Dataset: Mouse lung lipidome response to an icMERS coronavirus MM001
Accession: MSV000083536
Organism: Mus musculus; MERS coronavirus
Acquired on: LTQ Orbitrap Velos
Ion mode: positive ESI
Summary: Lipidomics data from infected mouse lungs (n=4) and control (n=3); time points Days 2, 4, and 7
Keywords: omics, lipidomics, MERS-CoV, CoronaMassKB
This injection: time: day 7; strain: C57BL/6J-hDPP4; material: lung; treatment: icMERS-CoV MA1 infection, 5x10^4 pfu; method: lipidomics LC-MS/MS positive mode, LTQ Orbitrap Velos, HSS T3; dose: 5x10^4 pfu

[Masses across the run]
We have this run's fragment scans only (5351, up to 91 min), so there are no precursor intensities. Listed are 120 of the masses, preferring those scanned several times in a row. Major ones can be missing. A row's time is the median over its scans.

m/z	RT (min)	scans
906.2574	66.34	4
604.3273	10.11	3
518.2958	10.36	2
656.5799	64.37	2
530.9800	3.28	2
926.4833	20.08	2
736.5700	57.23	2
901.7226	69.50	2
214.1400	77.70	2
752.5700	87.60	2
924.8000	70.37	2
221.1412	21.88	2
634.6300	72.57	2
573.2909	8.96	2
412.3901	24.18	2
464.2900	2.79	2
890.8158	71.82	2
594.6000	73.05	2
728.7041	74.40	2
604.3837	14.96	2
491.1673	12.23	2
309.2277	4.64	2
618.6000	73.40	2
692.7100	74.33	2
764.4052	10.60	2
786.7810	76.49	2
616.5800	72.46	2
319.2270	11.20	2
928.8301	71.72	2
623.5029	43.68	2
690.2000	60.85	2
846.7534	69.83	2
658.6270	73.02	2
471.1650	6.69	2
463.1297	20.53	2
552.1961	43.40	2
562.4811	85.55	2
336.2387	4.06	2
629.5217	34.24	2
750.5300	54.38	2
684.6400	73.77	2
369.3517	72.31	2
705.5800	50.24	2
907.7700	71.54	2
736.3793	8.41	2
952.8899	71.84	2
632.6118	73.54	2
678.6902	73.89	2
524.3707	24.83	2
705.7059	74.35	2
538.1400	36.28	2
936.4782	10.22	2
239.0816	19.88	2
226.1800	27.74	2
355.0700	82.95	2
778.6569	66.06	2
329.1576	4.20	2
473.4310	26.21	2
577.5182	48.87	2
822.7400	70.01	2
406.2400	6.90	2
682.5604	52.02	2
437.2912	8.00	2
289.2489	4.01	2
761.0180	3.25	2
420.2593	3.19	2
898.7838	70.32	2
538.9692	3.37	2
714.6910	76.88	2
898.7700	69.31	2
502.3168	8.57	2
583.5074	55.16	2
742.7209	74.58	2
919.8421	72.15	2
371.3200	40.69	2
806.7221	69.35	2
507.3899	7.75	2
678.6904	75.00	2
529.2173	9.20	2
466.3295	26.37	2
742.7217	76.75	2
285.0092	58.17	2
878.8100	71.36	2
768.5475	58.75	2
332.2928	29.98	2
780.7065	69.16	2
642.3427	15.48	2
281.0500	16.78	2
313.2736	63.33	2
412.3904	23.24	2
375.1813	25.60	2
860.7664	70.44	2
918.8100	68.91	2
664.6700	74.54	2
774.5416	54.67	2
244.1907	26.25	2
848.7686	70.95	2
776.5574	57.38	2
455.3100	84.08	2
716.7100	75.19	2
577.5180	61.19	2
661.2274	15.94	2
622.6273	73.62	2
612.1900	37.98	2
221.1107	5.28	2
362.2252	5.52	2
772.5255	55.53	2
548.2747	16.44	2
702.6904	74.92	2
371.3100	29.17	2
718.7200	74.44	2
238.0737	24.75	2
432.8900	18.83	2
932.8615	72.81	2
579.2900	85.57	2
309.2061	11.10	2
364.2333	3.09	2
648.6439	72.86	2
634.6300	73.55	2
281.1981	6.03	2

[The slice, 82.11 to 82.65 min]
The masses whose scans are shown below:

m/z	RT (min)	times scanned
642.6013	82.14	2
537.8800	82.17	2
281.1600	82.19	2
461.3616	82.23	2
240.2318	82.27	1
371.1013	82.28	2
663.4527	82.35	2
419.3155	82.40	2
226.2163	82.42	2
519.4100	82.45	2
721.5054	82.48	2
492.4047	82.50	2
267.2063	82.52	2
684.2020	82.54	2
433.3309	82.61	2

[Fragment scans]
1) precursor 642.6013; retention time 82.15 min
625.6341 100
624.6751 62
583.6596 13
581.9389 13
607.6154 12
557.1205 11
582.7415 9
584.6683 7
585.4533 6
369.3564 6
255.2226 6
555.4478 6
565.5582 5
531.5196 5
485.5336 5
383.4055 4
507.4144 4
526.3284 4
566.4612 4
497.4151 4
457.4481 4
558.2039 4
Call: Tentative composition C39H80NO5+.

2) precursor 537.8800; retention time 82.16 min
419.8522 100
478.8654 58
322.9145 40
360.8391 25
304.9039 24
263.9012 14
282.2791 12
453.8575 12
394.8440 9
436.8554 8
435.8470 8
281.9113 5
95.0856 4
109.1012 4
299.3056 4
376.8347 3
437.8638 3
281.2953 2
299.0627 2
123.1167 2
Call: Reads as inorganic or metal-containing ion. Estimated probability 0.80.

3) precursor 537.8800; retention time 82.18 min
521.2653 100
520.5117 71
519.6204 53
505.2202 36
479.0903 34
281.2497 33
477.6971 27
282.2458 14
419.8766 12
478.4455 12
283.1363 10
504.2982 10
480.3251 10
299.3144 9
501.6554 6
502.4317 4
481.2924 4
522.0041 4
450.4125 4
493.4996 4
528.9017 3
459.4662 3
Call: Reads as inorganic or metal-containing ion. This scan alone may not settle the call. Estimated probability 0.78.

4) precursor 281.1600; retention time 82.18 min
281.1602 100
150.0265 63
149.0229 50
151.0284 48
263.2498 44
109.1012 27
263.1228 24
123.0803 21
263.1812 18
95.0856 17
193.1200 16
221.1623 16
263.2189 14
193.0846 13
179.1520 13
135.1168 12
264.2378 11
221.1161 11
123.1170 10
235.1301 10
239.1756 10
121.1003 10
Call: No confident match or formula.

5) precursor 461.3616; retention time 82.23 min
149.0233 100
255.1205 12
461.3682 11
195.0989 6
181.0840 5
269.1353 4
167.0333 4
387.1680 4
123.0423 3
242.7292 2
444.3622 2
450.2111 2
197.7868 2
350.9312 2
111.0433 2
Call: Likely formula C29H48O4 ([M+H]+, ion C29H49O4+). Estimated probability 0.89. Likely class: Benzene and substituted derivatives.
Chance of each structure for C29H48O4 [M+H]+: 1-O-decyl 2-O-undecyl benzene-1,2-dicarboxylate, CCCCCCCCCCCOC(=O)c1ccccc1C(=O)OCCCCCCCCCC: 0.16; 2-henicosoxycarbonylbenzoic acid, CCCCCCCCCCCCCCCCCCCCCOC(=O)c1ccccc1C(=O)O: 0.10; 2-O-heptan-2-yl 1-O-tetradecyl benzene-1,2-dicarboxylate, CCCCCCCCCCCCCCOC(=O)c1ccccc1C(=O)OC(C)CCCCC: 0.03; none of these: 0.71
Peaks: 149.0233 C8H5O3+

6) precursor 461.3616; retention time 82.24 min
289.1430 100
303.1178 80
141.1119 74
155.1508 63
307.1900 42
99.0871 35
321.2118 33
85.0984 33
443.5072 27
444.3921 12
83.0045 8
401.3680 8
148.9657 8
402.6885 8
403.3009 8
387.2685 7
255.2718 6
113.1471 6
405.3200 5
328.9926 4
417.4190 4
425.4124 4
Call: Composition C29H49O4+; not identified further. This scan alone may not settle the call. Much of the strong signal is not assigned to this ion.

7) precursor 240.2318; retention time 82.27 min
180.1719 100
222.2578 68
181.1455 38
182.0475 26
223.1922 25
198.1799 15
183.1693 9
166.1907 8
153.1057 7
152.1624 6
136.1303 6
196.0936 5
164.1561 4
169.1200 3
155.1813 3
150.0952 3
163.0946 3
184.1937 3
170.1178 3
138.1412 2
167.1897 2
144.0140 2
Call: Tentative composition C15H30NO+. Much of the strong signal is not assigned to this ion.

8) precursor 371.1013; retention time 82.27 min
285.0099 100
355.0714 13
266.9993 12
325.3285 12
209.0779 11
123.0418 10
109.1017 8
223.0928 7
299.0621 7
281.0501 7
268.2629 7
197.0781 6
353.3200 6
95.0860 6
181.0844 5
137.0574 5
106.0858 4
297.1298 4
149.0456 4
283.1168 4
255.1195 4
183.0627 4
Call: Small ions: 109.1017 C8H13+, 95.0860 C7H11+.

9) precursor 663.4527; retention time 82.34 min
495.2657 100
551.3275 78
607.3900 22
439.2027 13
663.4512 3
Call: Likely Tris(2,4-di-tert-butylphenyl)phosphate, CC(C)(C)c1ccc(OP(=O)(Oc2ccc(C(C)(C)C)cc2C(C)(C)C)Oc2ccc(C(C)(C)C)cc2C(C)(C)C)c(C(C)(C)C)c1 (C42H63O4P, [M+H]+). Estimated probability 0.80. Likely class: Organic phosphoric acids and derivatives.
Chance of each structure for C42H63O4P [M+H]+: Tris(2,4-di-tert-butylphenyl)phosphate, CC(C)(C)c1ccc(OP(=O)(Oc2ccc(C(C)(C)C)cc2C(C)(C)C)Oc2ccc(C(C)(C)C)cc2C(C)(C)C)c(C(C)(C)C)c1: 0.80; tris(3,5-ditert-butylphenyl) phosphate, CC(C)(C)c1cc(OP(=O)(Oc2cc(C(C)(C)C)cc(C(C)(C)C)c2)Oc2cc(C(C)(C)C)cc(C(C)(C)C)c2)cc(C(C)(C)C)c1: 0.04; none of these: 0.16
Peaks: 663.4512 precursor; 607.3900 C38H56O4P+ (C4H8 lost); 551.3275 C34H48O4P+; 495.2657 C30H40O4P+; 439.2027 C26H32O4P+

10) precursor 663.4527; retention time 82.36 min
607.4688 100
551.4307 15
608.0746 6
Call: Composition C42H64O4P+; not identified further. This scan alone may not settle the call.

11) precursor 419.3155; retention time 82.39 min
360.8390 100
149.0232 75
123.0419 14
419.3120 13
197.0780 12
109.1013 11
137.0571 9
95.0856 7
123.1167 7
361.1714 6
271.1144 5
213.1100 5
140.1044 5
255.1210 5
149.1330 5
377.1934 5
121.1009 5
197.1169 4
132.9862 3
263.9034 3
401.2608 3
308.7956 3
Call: Likely formula C26H42O4 ([M+H]+, ion C26H43O4+).

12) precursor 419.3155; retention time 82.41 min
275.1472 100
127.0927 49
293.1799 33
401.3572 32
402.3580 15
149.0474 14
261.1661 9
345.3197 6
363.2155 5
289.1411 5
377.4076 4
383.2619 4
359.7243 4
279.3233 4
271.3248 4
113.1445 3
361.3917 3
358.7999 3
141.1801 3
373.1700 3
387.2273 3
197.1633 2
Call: Tentative composition C26H43O4+. This scan alone may not settle the call. Much of the strong signal is not assigned to this ion.

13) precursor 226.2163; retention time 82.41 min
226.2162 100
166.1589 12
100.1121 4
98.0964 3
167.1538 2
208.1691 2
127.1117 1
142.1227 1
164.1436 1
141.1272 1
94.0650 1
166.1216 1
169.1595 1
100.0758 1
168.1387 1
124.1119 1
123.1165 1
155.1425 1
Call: Likely formula C14H27NO ([M+H]+, ion C14H28NO+). Estimated probability 0.86.
Peaks: 226.2162 precursor; 168.1387 C10H18NO+ (C4H10 lost); 166.1589 C11H20N+ (C3H8O lost); 164.1436 C11H18N+; 155.1425 C10H19O+ (C4H9N lost); 142.1227 C8H16NO+ (C6H12 lost); 141.1272 C9H17O+ (C5H11N lost); 127.1117 C8H15O+ (C6H13N lost); 124.1119 C8H14N+; 123.1165 C9H15+; 100.1121 C6H14N+; 100.0758 C5H10NO+; 98.0964 C6H12N+; 94.0650 C6H8N+

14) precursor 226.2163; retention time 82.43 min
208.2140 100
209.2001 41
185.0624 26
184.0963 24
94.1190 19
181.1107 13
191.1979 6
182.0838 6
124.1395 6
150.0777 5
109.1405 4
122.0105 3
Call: Composition C14H28NO+; not identified further. This scan alone may not settle the call. Much of the strong signal is not assigned to this ion.

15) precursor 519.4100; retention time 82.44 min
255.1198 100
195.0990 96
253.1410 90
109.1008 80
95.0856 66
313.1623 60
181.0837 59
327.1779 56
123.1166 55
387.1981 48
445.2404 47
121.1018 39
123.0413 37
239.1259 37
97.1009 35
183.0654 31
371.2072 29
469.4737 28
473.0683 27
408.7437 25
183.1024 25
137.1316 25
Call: Small ions: 123.1166 C9H15+, 121.1018 C9H13+, 109.1008 C8H13+, 97.1009 C7H13+, 95.0856 C7H11+.

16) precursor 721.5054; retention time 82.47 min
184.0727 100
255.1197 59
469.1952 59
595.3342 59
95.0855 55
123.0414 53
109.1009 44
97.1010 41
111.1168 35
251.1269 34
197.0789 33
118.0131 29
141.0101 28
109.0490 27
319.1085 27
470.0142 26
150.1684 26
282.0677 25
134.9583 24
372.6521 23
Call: Small ions: 111.1168 C8H15+, 109.1009 C8H13+, 109.0490 C3H9O4+, 97.1010 C7H13+, 95.0855 C7H11+.

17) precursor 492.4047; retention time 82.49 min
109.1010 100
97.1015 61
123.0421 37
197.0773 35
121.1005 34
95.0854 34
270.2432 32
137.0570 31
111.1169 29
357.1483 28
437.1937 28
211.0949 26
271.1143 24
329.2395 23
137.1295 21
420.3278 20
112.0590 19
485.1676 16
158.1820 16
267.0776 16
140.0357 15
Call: Tentative composition C30H54NO4+.

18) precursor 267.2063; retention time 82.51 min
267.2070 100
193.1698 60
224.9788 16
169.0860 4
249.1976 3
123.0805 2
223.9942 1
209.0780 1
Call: Likely formula C15H26N2O2 ([M+H]+, ion C15H27N2O2+). Estimated probability 0.77.
Peaks: 267.2070 precursor; 249.1976 C15H25N2O+ (H2O lost); 193.1698 C12H21N2+ (C3H6O2 lost)

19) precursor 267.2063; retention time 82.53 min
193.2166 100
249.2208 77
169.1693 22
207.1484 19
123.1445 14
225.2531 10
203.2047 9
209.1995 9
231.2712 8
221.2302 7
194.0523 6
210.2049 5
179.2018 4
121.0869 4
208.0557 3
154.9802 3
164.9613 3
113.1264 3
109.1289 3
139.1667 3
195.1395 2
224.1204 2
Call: Composition C15H27N2O2+; not identified further. This scan alone may not settle the call. Much of the strong signal is not assigned to this ion.

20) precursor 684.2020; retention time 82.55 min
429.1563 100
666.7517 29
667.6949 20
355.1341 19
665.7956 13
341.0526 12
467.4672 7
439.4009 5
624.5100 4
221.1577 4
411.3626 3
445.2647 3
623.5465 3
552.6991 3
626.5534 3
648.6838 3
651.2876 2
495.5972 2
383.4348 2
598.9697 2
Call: Reads as siloxane background ion. This scan alone may not settle the call. Estimated probability 0.93.

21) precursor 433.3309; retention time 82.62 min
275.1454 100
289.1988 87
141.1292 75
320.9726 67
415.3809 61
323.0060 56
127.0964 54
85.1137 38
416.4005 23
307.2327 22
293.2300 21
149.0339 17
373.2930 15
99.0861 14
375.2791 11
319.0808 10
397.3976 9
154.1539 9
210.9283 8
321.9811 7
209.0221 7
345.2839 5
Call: Tentative composition C27H45O4+. Much of the strong signal is not assigned to this ion.

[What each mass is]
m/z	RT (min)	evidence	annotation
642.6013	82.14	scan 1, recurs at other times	tentatively C39H80NO5+ (perhaps background, or a peak's tail)
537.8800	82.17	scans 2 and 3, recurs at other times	probably an inorganic or metal-containing ion (perhaps background, or a peak's tail)
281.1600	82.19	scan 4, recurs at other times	unlabelled (perhaps background, or a peak's tail)
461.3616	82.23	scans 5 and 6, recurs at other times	probably C29H48O4 [M+H]+ (perhaps background, or a peak's tail)
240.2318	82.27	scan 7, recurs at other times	tentatively C15H30NO+ (the spectrum may be mixed) (perhaps background, or a peak's tail)
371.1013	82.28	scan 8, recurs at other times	unlabelled (perhaps background, or a peak's tail)
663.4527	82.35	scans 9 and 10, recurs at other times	likely Tris(2,4-di-tert-butylphenyl)phosphate, C42H63O4P [M+H]+, usually a lab contaminant (perhaps background, or a peak's tail)
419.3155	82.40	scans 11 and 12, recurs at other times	probably C26H42O4 [M+H]+ (perhaps background, or a peak's tail)
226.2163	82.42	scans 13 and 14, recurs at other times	probably C14H27NO [M+H]+ (perhaps background, or a peak's tail)
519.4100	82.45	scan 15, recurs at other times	unlabelled (perhaps background, or a peak's tail)
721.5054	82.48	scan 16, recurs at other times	unlabelled (perhaps background, or a peak's tail)
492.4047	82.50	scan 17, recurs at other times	tentatively C30H54NO4+ (perhaps background, or a peak's tail)
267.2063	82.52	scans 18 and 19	probably C15H26N2O2 [M+H]+
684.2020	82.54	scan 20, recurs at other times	probably a siloxane background ion (perhaps background, or a peak's tail)
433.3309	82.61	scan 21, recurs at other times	tentatively C27H45O4+ (the spectrum may be mixed) (perhaps background, or a peak's tail)